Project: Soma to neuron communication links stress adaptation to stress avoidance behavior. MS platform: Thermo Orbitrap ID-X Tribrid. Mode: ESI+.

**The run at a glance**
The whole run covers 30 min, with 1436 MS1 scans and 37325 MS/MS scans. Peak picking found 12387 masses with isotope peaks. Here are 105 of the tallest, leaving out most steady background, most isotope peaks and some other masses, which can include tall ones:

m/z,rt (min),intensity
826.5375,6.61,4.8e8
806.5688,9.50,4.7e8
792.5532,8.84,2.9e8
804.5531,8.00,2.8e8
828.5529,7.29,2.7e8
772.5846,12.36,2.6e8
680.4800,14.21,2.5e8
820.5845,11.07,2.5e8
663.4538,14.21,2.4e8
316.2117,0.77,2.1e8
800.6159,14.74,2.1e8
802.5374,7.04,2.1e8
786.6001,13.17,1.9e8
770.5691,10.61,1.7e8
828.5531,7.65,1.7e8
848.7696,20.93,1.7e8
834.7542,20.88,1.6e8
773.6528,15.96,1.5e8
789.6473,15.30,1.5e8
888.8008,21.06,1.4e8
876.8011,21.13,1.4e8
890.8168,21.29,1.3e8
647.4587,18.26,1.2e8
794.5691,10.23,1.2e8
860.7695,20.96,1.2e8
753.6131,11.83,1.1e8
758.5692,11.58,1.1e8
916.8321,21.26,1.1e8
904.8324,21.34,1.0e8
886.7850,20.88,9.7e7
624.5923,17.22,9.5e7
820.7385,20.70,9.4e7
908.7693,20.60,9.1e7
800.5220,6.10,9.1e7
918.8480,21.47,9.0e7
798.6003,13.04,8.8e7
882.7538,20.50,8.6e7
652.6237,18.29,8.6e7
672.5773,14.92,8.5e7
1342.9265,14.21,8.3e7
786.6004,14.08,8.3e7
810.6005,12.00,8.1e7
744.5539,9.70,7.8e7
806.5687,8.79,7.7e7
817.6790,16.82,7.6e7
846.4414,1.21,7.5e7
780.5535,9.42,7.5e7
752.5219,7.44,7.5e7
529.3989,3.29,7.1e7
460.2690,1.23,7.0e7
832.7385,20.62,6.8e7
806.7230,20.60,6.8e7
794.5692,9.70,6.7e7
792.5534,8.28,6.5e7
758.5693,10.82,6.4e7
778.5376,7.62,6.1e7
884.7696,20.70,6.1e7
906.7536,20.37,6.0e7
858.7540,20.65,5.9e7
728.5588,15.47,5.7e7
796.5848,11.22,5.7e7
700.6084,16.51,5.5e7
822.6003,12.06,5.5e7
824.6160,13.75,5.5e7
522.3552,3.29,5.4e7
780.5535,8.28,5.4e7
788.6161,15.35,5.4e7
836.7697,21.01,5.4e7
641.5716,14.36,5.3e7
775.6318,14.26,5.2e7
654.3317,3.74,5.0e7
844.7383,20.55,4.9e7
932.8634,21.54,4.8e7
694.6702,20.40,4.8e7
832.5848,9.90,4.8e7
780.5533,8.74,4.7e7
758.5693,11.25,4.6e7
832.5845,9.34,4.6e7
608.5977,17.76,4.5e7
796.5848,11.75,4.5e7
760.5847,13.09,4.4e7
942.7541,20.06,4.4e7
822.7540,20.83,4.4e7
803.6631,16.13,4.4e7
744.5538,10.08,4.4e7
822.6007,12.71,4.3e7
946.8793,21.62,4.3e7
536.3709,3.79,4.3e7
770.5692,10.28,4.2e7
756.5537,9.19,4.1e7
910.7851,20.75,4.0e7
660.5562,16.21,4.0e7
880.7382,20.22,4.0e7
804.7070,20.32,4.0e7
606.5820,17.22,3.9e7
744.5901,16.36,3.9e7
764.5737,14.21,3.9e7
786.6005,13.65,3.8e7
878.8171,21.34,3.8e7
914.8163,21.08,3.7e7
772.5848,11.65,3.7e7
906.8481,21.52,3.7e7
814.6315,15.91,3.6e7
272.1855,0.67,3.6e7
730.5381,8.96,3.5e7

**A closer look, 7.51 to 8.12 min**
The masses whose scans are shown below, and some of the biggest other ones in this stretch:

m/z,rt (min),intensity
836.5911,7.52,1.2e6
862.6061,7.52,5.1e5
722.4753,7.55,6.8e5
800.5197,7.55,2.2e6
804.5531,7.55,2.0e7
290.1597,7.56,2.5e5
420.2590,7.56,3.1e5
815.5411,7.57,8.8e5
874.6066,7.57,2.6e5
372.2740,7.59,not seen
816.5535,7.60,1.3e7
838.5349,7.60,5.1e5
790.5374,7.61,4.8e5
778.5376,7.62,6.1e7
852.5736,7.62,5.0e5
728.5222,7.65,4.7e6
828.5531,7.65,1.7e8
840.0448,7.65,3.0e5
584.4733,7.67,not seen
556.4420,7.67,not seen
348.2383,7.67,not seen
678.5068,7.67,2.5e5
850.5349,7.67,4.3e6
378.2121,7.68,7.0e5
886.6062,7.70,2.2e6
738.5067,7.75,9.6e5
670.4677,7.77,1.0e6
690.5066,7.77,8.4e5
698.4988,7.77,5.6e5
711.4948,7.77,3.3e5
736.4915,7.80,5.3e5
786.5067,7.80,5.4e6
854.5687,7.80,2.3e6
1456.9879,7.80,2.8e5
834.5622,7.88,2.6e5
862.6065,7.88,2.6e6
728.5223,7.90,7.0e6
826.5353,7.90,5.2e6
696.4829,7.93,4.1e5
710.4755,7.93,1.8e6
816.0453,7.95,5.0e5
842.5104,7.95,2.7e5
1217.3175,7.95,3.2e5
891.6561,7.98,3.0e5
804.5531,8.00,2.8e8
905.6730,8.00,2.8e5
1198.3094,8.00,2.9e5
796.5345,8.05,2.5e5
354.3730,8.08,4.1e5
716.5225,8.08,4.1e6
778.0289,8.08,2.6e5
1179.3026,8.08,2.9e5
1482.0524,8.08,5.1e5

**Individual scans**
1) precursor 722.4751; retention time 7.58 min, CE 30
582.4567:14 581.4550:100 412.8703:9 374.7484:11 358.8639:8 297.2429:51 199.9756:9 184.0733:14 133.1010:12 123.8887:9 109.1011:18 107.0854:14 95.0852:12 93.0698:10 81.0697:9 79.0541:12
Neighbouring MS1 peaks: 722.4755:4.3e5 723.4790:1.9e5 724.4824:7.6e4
Composition C40H69NO8P+; not identified further. Class: Glycerophospholipids.
Peak formulas, by exact mass:
79.0541 C6H7+
81.0697 C6H9+
93.0698 C7H9+
95.0852 C7H11+
107.0854 C8H11+
109.1011 C8H13+
133.1010 C10H13+
184.0733 C5H15NO4P+
297.2429 C18H33O3+
581.4550 C38H61O4+ (loss of C2H8NO4P)

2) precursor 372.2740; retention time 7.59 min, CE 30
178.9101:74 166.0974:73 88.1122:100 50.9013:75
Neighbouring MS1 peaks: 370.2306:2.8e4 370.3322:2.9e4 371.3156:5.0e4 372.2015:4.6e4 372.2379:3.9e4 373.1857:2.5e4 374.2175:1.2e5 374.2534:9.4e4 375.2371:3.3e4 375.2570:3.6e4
Composition C20H38NO5+; not identified further. This scan alone may not settle the call.

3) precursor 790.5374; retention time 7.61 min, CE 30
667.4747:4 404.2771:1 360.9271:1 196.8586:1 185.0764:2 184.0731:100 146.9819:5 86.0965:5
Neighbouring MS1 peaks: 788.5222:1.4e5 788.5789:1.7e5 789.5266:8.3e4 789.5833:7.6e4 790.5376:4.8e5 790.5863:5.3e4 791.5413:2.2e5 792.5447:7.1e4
Tentative composition C45H77NO8P+.
Peak formulas, by exact mass:
86.0965 C5H12N+
184.0731 C5H15NO4P+

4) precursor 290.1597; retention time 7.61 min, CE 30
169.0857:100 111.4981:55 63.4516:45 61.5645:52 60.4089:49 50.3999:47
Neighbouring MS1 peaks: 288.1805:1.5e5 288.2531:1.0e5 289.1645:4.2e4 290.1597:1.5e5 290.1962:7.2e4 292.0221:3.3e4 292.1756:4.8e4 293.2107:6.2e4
Composition C13H24NO6+; not identified further. This scan alone may not settle the call. Much of the strong signal is not assigned to this ion.

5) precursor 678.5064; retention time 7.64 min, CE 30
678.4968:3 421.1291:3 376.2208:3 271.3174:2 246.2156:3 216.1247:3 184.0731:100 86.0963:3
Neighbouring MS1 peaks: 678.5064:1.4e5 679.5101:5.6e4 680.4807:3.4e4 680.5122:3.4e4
Lipid: PC 28:0 (C36H72NO8P, [M+H]+).
Peak formulas, by exact mass:
184.0731 C5H15NO4P+

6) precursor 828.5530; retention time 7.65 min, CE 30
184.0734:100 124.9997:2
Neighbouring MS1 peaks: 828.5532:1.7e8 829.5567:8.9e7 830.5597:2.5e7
Likely formula C48H78NO8P ([M+H]+, ion C48H79NO8P+). Class: Glycerophospholipids.
Peak formulas, by exact mass:
184.0734 C5H15NO4P+

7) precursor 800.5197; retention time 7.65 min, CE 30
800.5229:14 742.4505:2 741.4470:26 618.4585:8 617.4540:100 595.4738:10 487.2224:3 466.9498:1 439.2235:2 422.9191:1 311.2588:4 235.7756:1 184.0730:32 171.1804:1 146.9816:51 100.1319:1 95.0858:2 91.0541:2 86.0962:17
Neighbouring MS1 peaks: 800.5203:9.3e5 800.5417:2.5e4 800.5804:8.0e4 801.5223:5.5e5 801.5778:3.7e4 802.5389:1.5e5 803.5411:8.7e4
Likely formula C44H76NO8P ([M+Na]+, ion C44H76NNaO8P+). Class: Glycerophospholipids.
Peak formulas, by exact mass:
86.0962 C5H12N+
146.9816 C2H5NaO4P+
595.4738 C42H61NO+•
741.4470 C41H67NaO8P+ (loss of C3H9N)
800.5229 C44H76NNaO8P+ (precursor)

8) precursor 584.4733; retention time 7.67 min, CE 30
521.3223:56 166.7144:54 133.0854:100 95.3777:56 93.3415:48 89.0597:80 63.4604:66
Likely formula C30H62O9 ([M+NH4]+, ion C30H66NO9+). Much of the strong signal is not assigned to this ion.

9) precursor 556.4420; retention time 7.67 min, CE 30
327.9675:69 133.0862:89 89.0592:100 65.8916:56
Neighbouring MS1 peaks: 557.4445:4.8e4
Likely formula C28H58O9 ([M+NH4]+, ion C28H62NO9+). Class: Organooxygen compounds.
Peak formulas, by exact mass:
89.0592 C4H9O2+
133.0862 C6H13O3+
Structure candidates for C28H58O9 [M+NH4]+, most likely first:
Octaethylene glycol monododecyl ether, CCCCCCCCCCCCOCCOCCOCCOCCOCCOCCOCCOCCO: 0.30
CCCCCCOCCOCCOCCOCCOCCOCCOCCOCCOCCCCCC: 0.07
CCCCCCCOCCOCCOCCOCCOCCOCCOCCOCCOCCCCC: 0.06
not listed: 0.57

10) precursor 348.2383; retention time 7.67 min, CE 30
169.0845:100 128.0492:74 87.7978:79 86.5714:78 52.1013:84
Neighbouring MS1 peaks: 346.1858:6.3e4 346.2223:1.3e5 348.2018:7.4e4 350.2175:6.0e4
Tentative composition C17H34NO6+. Another ion of the same compound would help confirm this. Much of the strong signal is not assigned to this ion.

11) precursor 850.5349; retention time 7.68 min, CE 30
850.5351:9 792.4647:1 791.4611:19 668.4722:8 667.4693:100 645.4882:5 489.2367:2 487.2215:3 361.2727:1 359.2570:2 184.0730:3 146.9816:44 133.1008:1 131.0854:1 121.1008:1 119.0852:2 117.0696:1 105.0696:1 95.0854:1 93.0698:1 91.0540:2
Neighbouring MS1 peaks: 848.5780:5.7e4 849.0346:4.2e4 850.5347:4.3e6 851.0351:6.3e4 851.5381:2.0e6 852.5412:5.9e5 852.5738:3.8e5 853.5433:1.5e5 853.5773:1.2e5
Comes out with scan 6, and together they fit one molecule, C48H78NO8P, as [M+H]+ there and [M+Na]+ here. So this ion is probably C48H78NNaO8P+.
Peak formulas, by exact mass:
146.9816 C2H5NaO4P+
645.4882 C43H65O4+
791.4611 C45H69NaO8P+ (loss of C3H9N)
850.5351 C48H78NNaO8P+ (precursor)

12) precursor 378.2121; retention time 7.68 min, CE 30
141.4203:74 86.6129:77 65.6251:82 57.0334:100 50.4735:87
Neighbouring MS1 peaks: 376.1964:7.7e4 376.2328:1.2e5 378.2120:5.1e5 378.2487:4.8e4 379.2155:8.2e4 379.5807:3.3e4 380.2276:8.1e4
Tentative composition C17H32NO8+. This scan alone may not settle the call. Much of the strong signal is not assigned to this ion.

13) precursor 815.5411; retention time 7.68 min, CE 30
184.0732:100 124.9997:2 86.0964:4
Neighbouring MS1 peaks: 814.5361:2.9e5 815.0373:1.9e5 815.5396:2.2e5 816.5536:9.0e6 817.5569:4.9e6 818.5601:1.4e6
Likely the lipid PE 42:9 (C47H76NO8P, [M+H]+). What was isolated is the M+1 isotope of that ion.

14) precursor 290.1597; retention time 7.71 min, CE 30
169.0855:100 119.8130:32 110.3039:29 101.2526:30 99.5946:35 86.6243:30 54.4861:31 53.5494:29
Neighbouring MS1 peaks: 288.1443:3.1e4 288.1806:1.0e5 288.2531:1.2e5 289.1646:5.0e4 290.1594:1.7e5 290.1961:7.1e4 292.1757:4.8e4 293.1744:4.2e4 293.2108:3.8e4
Composition C13H24NO6+; not identified further. This scan alone may not settle the call. Much of the strong signal is not assigned to this ion.

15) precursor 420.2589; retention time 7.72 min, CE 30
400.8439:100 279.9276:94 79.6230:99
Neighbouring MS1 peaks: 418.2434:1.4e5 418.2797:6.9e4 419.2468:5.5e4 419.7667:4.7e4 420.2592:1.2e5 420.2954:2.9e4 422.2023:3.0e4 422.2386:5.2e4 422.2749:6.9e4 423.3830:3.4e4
Tentative composition C20H38NO8+. This scan alone may not settle the call. Much of the strong signal is not assigned to this ion.

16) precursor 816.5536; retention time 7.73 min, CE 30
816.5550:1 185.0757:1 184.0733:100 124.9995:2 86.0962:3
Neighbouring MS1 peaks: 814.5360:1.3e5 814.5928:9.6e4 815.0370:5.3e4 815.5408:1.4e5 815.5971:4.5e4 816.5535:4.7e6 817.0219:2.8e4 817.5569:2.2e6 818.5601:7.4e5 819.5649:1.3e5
Tentative composition C47H79NO8P+.
Peak formulas, by exact mass:
184.0733 C5H15NO4P+
816.5550 C47H79NO8P+ (precursor)

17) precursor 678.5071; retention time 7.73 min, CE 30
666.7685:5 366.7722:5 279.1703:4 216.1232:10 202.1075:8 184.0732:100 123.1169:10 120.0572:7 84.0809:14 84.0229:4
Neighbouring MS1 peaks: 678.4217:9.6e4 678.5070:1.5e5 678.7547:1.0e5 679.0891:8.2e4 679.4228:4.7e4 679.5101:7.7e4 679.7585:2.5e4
Lipid PC 28:0 (C36H72NO8P, [M+H]+); chains and positions are not fixed.
Peak formulas, by exact mass:
84.0809 C5H10N+
123.1169 C9H15+
184.0732 C5H15NO4P+
202.1075 C9H16NO4+
216.1232 C10H18NO4+

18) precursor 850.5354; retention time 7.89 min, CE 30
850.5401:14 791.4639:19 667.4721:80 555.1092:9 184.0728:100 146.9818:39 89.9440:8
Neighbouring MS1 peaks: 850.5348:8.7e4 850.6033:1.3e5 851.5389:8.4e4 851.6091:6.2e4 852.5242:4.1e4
This mass peaks at the same time as that of scan 6, and the two masses fit one molecule, C48H78NO8P, as [M+H]+ there and [M+Na]+ here. That would make the ion C48H78NNaO8P+.
Peak formulas, by exact mass:
146.9818 C2H5NaO4P+
667.4721 C45H63O4+
850.5401 C48H78NNaO8P+ (precursor)

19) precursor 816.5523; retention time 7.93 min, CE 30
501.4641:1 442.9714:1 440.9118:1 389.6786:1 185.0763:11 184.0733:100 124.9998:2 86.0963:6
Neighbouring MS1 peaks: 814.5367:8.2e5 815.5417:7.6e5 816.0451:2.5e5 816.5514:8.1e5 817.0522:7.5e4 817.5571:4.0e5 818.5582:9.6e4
Composition C47H79NO8P+; not identified further. Class: Glycerophospholipids.
Peak formulas, by exact mass:
86.0963 C5H12N+
184.0733 C5H15NO4P+

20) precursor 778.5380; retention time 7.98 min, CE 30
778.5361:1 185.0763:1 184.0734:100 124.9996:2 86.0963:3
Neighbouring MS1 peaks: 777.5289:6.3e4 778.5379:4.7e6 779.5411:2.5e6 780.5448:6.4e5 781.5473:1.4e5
Likely formula C44H76NO8P ([M+H]+, ion C44H77NO8P+). Class: Glycerophospholipids.
Peak formulas, by exact mass:
184.0734 C5H15NO4P+
778.5361 C44H77NO8P+ (precursor)

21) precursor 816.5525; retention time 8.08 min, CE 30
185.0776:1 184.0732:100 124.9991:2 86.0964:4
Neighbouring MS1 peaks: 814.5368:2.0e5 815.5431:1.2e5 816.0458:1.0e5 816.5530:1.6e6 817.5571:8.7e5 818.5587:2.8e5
Tentative composition C47H79NO8P+.
Peak formulas, by exact mass:
184.0732 C5H15NO4P+

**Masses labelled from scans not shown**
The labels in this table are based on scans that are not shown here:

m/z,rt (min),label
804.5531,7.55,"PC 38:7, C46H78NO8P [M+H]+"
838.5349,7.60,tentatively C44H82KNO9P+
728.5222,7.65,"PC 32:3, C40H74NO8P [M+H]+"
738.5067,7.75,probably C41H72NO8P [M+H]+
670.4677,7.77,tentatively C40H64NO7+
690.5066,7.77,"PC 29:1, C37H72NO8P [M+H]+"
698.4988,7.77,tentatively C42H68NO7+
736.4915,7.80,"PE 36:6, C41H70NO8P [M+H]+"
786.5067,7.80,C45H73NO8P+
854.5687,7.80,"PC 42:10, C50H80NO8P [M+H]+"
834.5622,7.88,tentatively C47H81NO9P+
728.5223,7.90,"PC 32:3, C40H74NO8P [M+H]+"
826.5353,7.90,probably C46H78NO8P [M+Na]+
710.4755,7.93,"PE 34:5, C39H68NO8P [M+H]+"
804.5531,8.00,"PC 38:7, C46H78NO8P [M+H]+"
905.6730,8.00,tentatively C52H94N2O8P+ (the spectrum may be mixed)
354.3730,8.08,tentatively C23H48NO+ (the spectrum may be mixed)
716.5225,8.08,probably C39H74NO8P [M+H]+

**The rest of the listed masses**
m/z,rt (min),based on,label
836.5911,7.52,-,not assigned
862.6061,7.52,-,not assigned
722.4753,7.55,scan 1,C40H69NO8P+
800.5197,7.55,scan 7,probably C44H76NO8P [M+Na]+
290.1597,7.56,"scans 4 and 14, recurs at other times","probably C13H24NO6+ (the spectrum may be mixed) (perhaps background, or a peak's tail)"
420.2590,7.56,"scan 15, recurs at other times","tentatively C20H38NO8+ (the spectrum may be mixed) (perhaps background, or a peak's tail)"
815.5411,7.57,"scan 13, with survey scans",probably an isotope peak of 814.5375
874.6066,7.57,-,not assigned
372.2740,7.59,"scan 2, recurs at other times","probably C20H38NO5+ (not in the survey scan, so doubtful) (perhaps background, or a peak's tail)"
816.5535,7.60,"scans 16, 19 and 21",tentatively C47H79NO8P+
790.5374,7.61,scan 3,tentatively C45H77NO8P+
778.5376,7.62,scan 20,probably C44H76NO8P [M+H]+
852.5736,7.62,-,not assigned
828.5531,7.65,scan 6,probably C48H78NO8P [M+H]+
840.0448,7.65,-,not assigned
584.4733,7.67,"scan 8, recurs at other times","probably C30H62O9 [M+NH4]+ (the spectrum may be mixed) (not in the survey scan, so doubtful) (perhaps background, or a peak's tail)"
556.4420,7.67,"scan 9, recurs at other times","probably C28H58O9 [M+NH4]+ (not in the survey scan, so doubtful) (perhaps background, or a peak's tail)"
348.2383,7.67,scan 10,"tentatively C17H34NO6+ (the spectrum may be mixed) (not in the survey scan, so doubtful)"
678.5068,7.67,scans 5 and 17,"PC 28:0, C36H72NO8P [M+H]+"
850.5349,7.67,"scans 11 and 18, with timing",probably [M+Na]+ of the molecule that gives 828.5531 (C48H78NO8P)
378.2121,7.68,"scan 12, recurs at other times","tentatively C17H32NO8+ (the spectrum may be mixed) (perhaps background, or a peak's tail)"
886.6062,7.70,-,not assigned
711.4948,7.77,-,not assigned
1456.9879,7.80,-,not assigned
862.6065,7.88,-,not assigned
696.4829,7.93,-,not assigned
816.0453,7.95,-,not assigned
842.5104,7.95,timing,probably [M+K]+ of the molecule that gives 804.5531 (PC 38:7)
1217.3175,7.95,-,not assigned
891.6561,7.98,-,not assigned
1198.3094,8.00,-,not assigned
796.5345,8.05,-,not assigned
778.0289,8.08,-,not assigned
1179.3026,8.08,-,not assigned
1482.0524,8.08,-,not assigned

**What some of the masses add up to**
- At 7.65 min, 2 masses probably come from one molecule, C48H78NO8P: 828.5531 [M+H]+ and 850.5349 [M+Na]+.
- At 8.00 min, 2 masses probably come from one molecule, PC 38:7 (C46H78NO8P): 804.5531 [M+H]+ and 842.5104 [M+K]+.